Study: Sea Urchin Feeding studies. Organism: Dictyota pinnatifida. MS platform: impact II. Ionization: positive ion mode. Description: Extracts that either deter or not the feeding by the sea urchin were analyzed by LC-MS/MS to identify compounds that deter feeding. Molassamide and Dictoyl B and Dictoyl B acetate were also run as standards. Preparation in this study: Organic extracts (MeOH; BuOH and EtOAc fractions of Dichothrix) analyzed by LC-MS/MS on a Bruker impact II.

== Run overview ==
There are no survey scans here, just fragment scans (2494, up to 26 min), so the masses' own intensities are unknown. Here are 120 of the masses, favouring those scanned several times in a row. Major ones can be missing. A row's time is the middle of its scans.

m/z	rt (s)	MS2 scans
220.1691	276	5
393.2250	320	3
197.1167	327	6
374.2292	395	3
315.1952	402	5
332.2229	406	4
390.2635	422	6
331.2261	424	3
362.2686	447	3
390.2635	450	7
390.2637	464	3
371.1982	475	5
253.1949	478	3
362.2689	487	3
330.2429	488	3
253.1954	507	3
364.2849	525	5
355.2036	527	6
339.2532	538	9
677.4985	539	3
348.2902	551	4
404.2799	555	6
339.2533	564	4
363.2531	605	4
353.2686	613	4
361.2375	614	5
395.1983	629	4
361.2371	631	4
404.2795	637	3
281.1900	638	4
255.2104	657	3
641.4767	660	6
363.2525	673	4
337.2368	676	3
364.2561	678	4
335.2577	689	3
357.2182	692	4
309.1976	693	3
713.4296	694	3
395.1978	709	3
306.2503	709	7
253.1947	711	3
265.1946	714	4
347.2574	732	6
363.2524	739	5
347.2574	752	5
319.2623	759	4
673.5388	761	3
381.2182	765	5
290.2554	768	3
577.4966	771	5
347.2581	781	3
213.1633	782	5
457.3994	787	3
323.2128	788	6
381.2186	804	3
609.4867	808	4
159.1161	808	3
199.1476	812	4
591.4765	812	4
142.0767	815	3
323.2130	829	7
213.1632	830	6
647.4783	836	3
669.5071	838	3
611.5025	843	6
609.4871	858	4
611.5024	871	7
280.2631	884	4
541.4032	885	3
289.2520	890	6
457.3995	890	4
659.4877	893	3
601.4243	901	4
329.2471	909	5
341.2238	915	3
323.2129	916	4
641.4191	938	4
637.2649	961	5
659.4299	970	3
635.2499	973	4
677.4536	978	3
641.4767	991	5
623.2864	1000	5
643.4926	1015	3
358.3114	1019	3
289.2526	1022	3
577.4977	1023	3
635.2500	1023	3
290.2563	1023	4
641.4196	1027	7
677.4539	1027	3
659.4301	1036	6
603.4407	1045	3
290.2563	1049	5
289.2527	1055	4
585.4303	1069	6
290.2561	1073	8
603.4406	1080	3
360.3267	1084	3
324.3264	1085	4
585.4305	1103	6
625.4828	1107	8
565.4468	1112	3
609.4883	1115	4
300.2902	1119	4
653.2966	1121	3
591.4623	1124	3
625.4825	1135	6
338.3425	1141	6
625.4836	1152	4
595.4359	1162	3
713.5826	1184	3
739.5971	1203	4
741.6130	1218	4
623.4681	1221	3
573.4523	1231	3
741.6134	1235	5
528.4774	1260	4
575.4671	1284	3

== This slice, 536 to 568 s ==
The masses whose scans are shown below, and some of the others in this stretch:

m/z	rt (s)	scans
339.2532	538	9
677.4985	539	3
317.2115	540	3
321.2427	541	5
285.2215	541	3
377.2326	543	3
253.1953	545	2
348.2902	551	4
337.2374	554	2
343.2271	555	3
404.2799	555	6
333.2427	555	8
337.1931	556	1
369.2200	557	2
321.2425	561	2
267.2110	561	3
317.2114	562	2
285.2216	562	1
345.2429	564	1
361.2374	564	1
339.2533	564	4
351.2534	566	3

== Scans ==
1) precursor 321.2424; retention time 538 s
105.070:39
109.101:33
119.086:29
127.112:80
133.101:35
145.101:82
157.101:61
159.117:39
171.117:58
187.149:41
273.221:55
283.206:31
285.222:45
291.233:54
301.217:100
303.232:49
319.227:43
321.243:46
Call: Ion formula C20H33O3+; adduct and structure open. Estimated probability 1.00.
Peak assignments:
- 321.243 C20H33O3+ (precursor)
- 303.232 C20H31O2+ loss of H2O
- 291.233 C19H31O2+ loss of CH2O
- 285.222 C20H29O+ loss of 2 H2O
- 273.221 C19H29O+ loss of CH4O2
- 119.086 C9H11+
- 109.101 C8H13+
- 105.070 C8H9+

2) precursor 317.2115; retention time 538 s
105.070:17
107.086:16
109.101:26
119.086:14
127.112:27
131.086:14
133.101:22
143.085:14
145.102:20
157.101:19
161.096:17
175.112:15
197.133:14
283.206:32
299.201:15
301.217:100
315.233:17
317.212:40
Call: Ion formula C20H29O3+; adduct and structure open. Estimated probability 1.00.
Peak assignments:
- 317.212 C20H29O3+ (precursor)
- 175.112 C12H15O+
- 161.096 C11H13O+
- 119.086 C9H11+
- 109.101 C8H13+
- 107.086 C8H11+
- 105.070 C8H9+

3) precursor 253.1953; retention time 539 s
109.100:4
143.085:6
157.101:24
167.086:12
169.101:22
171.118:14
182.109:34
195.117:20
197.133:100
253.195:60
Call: Ion formula C19H25+; adduct and structure open. Estimated probability 0.99.
Peak assignments:
- 253.195 C19H25+ (precursor)
- 195.117 C15H15+ loss of C4H10
- 182.109 C14H14+•

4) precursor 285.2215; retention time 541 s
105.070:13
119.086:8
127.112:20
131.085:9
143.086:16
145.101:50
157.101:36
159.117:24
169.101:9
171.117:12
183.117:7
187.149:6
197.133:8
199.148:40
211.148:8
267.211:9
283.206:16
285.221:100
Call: Ion formula C20H29O+; adduct and structure open. Estimated probability 1.00.
Peak assignments:
- 285.221 C20H29O+ (precursor)
- 267.211 C20H27+ loss of H2O
- 119.086 C9H11+
- 105.070 C8H9+

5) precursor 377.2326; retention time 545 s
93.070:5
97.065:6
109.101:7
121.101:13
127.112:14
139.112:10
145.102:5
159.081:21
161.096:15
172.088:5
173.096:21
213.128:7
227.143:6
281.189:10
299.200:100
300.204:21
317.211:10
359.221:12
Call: Ion formula C22H33O5+; adduct and structure open. Estimated probability 1.00.
Peak assignments:
- 359.221 C22H31O4+ loss of H2O
- 317.211 C20H29O3+ loss of C2H4O2
- 299.200 C20H27O2+ loss of C2H6O3
- 281.189 C20H25O+
- 227.143 C16H19O+
- 213.128 C15H17O+
- 173.096 C12H13O+
- 161.096 C11H13O+
- 159.081 C11H11O+
- 139.112 C9H15O+
- 109.101 C8H13+
- 97.065 C6H9O+
- 93.070 C7H9+

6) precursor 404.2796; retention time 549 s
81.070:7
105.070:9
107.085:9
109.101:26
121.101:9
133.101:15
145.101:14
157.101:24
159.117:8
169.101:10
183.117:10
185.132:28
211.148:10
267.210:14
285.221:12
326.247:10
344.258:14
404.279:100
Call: C24H38NO4+; most likely C24H37NO4 as [M+H]+. No structure assigned. Estimated probability 0.76.
Peak assignments:
- 404.279 C24H38NO4+ (precursor)
- 344.258 C22H34NO2+ loss of C2H4O2
- 326.247 C22H32NO+ loss of C2H6O3
- 285.221 C20H29O+
- 267.210 C20H27+
- 109.101 C8H13+
- 107.085 C8H11+
- 105.070 C8H9+
- 81.070 C6H9+

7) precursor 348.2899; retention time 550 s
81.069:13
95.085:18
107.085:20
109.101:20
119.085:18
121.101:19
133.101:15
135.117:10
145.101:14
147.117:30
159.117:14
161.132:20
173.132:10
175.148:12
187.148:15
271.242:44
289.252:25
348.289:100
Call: Level 4: C22H38NO2+.
Peak assignments:
- 348.289 C22H38NO2+ (precursor)
- 289.252 C20H33O+ loss of C2H5NO
- 271.242 C20H31+ loss of C2H7NO2
- 175.148 C13H19+
- 161.132 C12H17+
- 135.117 C10H15+
- 119.085 C9H11+
- 109.101 C8H13+
- 107.085 C8H11+
- 95.085 C7H11+
- 81.069 C6H9+

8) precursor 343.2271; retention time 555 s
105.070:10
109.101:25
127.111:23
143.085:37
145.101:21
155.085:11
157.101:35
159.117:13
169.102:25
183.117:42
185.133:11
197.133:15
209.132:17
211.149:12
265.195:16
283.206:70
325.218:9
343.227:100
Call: Ion formula C22H31O3+; adduct and structure open. Estimated probability 1.00.
Peak assignments:
- 343.227 C22H31O3+ (precursor)
- 283.206 C20H27O+ loss of C2H4O2
- 265.195 C20H25+ loss of C2H6O3
- 209.132 C16H17+
- 155.085 C12H11+
- 109.101 C8H13+
- 105.070 C8H9+

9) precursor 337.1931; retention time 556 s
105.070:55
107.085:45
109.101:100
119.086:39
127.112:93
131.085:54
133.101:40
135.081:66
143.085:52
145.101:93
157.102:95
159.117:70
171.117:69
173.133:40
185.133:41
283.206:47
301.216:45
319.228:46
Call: Losses from the precursor: HCl to 301.216. Small ions: 135.081 C9H11O+, 119.086 C9H11+, 109.101 C8H13+, 107.085 C8H11+, 105.070 C8H9+. No confident formula. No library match.

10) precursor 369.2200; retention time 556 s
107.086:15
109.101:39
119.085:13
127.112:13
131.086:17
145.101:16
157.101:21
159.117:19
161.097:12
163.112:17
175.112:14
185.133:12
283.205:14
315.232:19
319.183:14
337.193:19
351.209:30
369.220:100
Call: Losses from the precursor: H2O to 351.209, CH4O to 337.193. Small ions: 119.085 C9H11+, 109.101 C8H13+, 107.086 C8H11+. No confident formula. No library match.

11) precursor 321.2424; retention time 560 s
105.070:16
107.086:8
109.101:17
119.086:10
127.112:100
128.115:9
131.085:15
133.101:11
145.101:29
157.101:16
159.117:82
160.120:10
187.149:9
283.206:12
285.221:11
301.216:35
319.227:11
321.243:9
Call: Ion formula C20H33O3+; adduct and structure open. Estimated probability 1.00.
Peak assignments:
- 321.243 C20H33O3+ (precursor)
- 285.221 C20H29O+ loss of 2 H2O
- 119.086 C9H11+
- 109.101 C8H13+
- 107.086 C8H11+
- 105.070 C8H9+

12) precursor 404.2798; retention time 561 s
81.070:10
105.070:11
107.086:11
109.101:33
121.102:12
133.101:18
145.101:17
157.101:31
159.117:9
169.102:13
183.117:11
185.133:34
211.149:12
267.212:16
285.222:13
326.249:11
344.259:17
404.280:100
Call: C24H38NO4+; most likely C24H37NO4 as [M+H]+. No structure assigned. Estimated probability 0.76.
Peak assignments:
- 404.280 C24H38NO4+ (precursor)
- 344.259 C22H34NO2+ loss of C2H4O2
- 109.101 C8H13+
- 107.086 C8H11+
- 105.070 C8H9+
- 81.070 C6H9+

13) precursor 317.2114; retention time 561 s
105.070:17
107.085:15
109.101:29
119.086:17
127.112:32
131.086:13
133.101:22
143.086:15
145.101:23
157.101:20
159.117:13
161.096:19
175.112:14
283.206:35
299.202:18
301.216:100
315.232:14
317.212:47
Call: Ion formula C20H29O3+; adduct and structure open. Estimated probability 1.00.
Peak assignments:
- 317.212 C20H29O3+ (precursor)
- 175.112 C12H15O+
- 161.096 C11H13O+
- 119.086 C9H11+
- 109.101 C8H13+
- 107.085 C8H11+
- 105.070 C8H9+

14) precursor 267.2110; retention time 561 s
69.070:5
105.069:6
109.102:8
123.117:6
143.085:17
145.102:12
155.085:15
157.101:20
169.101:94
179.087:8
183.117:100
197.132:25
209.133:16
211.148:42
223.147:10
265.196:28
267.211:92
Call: Ion formula C20H27+; adduct and structure open. Estimated probability 1.00.
Peak assignments:
- 267.211 C20H27+ (precursor)
- 223.147 C17H19+ loss of C3H8
- 209.133 C16H17+ loss of C4H10
- 155.085 C12H11+
- 123.117 C9H15+
- 105.069 C8H9+
- 69.070 C5H9+

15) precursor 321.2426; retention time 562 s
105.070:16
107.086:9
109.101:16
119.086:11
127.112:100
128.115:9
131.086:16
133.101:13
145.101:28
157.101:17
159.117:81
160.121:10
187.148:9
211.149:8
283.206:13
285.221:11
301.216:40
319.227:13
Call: Ion formula C20H33O3+; adduct and structure open. Estimated probability 1.00.
Peak assignments:
- 285.221 C20H29O+ loss of 2 H2O
- 119.086 C9H11+
- 109.101 C8H13+
- 107.086 C8H11+
- 105.070 C8H9+

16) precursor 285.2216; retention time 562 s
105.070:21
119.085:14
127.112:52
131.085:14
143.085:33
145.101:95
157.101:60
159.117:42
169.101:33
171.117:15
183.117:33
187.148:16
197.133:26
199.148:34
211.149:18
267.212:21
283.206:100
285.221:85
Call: Ion formula C20H29O+; adduct and structure open. Estimated probability 1.00.
Peak assignments:
- 285.221 C20H29O+ (precursor)
- 119.085 C9H11+
- 105.070 C8H9+

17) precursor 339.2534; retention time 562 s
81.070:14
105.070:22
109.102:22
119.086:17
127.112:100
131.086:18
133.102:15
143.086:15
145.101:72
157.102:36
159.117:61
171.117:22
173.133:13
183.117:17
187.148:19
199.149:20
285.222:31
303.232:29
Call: Ion formula C20H35O4+; adduct and structure open. Estimated probability 1.00. Class: Prenol lipids.
Peak assignments:
- 303.232 C20H31O2+ loss of 2 H2O
- 285.222 C20H29O+ loss of 3 H2O
- 119.086 C9H11+
- 109.102 C8H13+
- 105.070 C8H9+
- 81.070 C6H9+

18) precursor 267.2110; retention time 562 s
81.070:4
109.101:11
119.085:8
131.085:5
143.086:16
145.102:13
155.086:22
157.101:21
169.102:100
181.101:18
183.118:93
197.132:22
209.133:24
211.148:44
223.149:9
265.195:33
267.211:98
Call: Ion formula C20H27+; adduct and structure open. Estimated probability 1.00.
Peak assignments:
- 267.211 C20H27+ (precursor)
- 223.149 C17H19+ loss of C3H8
- 209.133 C16H17+ loss of C4H10
- 181.101 C14H13+ loss of C6H14
- 119.085 C9H11+
- 109.101 C8H13+
- 81.070 C6H9+

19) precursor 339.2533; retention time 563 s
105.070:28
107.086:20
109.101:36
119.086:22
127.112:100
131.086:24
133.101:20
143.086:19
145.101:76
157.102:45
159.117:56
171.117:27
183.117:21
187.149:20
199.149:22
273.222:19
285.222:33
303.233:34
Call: Ion formula C20H35O4+; adduct and structure open. Estimated probability 1.00. Class: Prenol lipids.
Peak assignments:
- 119.086 C9H11+
- 109.101 C8H13+
- 107.086 C8H11+
- 105.070 C8H9+

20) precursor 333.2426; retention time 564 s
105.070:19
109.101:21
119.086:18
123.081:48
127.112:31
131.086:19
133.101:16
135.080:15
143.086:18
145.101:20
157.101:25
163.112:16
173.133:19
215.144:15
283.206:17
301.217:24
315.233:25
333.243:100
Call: Ion formula C21H33O3+; adduct and structure open. Estimated probability 0.99.
Peak assignments:
- 333.243 C21H33O3+ (precursor)
- 283.206 C20H27O+
- 135.080 C9H11O+
- 123.081 C8H11O+
- 119.086 C9H11+
- 109.101 C8H13+
- 105.070 C8H9+

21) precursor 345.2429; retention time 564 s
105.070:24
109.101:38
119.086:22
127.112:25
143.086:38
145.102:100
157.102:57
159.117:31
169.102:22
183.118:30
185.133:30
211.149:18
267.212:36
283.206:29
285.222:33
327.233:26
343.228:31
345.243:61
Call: Losses from the precursor: H2O to 327.233, C2H4O2 to 285.222. Small ions: 119.086 C9H11+, 109.101 C8H13+, 105.070 C8H9+. Formula candidates: C19H34FO4+ 0.17. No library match.

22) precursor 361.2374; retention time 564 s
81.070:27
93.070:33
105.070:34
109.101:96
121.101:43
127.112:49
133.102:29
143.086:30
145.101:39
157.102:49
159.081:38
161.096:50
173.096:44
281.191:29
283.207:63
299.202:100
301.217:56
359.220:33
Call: Ion formula C22H33O4+; adduct and structure open. Estimated probability 1.00.
Peak assignments:
- 173.096 C12H13O+
- 161.096 C11H13O+
- 159.081 C11H11O+
- 109.101 C8H13+
- 105.070 C8H9+
- 93.070 C7H9+
- 81.070 C6H9+

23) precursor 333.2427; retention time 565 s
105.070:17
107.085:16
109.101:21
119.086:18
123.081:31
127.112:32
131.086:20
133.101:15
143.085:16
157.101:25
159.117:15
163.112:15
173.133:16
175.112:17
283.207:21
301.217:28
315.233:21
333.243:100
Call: Ion formula C21H33O3+; adduct and structure open. Estimated probability 1.00.
Peak assignments:
- 333.243 C21H33O3+ (precursor)
- 175.112 C12H15O+
- 163.112 C11H15O+
- 123.081 C8H11O+
- 119.086 C9H11+
- 109.101 C8H13+
- 107.085 C8H11+
- 105.070 C8H9+

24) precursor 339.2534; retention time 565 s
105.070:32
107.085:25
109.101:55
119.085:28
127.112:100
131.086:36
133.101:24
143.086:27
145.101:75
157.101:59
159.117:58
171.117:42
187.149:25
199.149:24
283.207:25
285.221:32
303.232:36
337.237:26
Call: Ion formula C20H35O4+; adduct and structure open. Estimated probability 1.00. Class: Prenol lipids.
Peak assignments:
- 303.232 C20H31O2+ loss of 2 H2O
- 285.221 C20H29O+ loss of 3 H2O
- 119.085 C9H11+
- 109.101 C8H13+
- 107.085 C8H11+
- 105.070 C8H9+

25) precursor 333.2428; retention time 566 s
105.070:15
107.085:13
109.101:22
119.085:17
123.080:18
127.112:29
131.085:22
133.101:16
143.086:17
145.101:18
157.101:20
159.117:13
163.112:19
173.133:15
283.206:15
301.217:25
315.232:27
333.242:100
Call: Ion formula C21H33O3+; adduct and structure open. Estimated probability 0.99.
Peak assignments:
- 333.242 C21H33O3+ (precursor)
- 315.232 C21H31O2+ loss of H2O
- 301.217 C20H29O2+ loss of CH4O
- 283.206 C20H27O+
- 163.112 C11H15O+
- 123.080 C8H11O+
- 119.085 C9H11+
- 109.101 C8H13+
- 107.085 C8H11+
- 105.070 C8H9+

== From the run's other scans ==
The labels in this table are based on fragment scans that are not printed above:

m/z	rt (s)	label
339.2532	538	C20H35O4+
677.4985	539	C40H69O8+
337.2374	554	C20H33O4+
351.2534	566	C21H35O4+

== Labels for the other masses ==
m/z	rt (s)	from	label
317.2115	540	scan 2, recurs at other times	C20H29O3+ (perhaps background, or a peak's tail)
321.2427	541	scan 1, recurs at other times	C20H33O3+ (perhaps background, or a peak's tail)
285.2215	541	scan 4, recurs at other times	C20H29O+ (perhaps background, or a peak's tail)
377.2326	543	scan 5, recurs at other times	C22H33O5+ (perhaps background, or a peak's tail)
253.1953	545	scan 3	C19H25+
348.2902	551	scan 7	C22H38NO2+
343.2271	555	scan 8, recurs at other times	C22H31O3+ (perhaps background, or a peak's tail)
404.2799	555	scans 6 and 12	probably C24H37NO4 [M+H]+
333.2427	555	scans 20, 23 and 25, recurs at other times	C21H33O3+ (perhaps background, or a peak's tail)
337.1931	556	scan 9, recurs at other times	unassigned (perhaps background, or a peak's tail)
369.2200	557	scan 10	unassigned
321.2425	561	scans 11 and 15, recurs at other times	C20H33O3+ (perhaps background, or a peak's tail)
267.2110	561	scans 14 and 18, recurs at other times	C20H27+ (perhaps background, or a peak's tail)
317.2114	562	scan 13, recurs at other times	C20H29O3+ (perhaps background, or a peak's tail)
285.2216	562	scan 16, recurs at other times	C20H29O+ (perhaps background, or a peak's tail)
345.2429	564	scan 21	unassigned
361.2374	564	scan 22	C22H33O4+
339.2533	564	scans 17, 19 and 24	C20H35O4+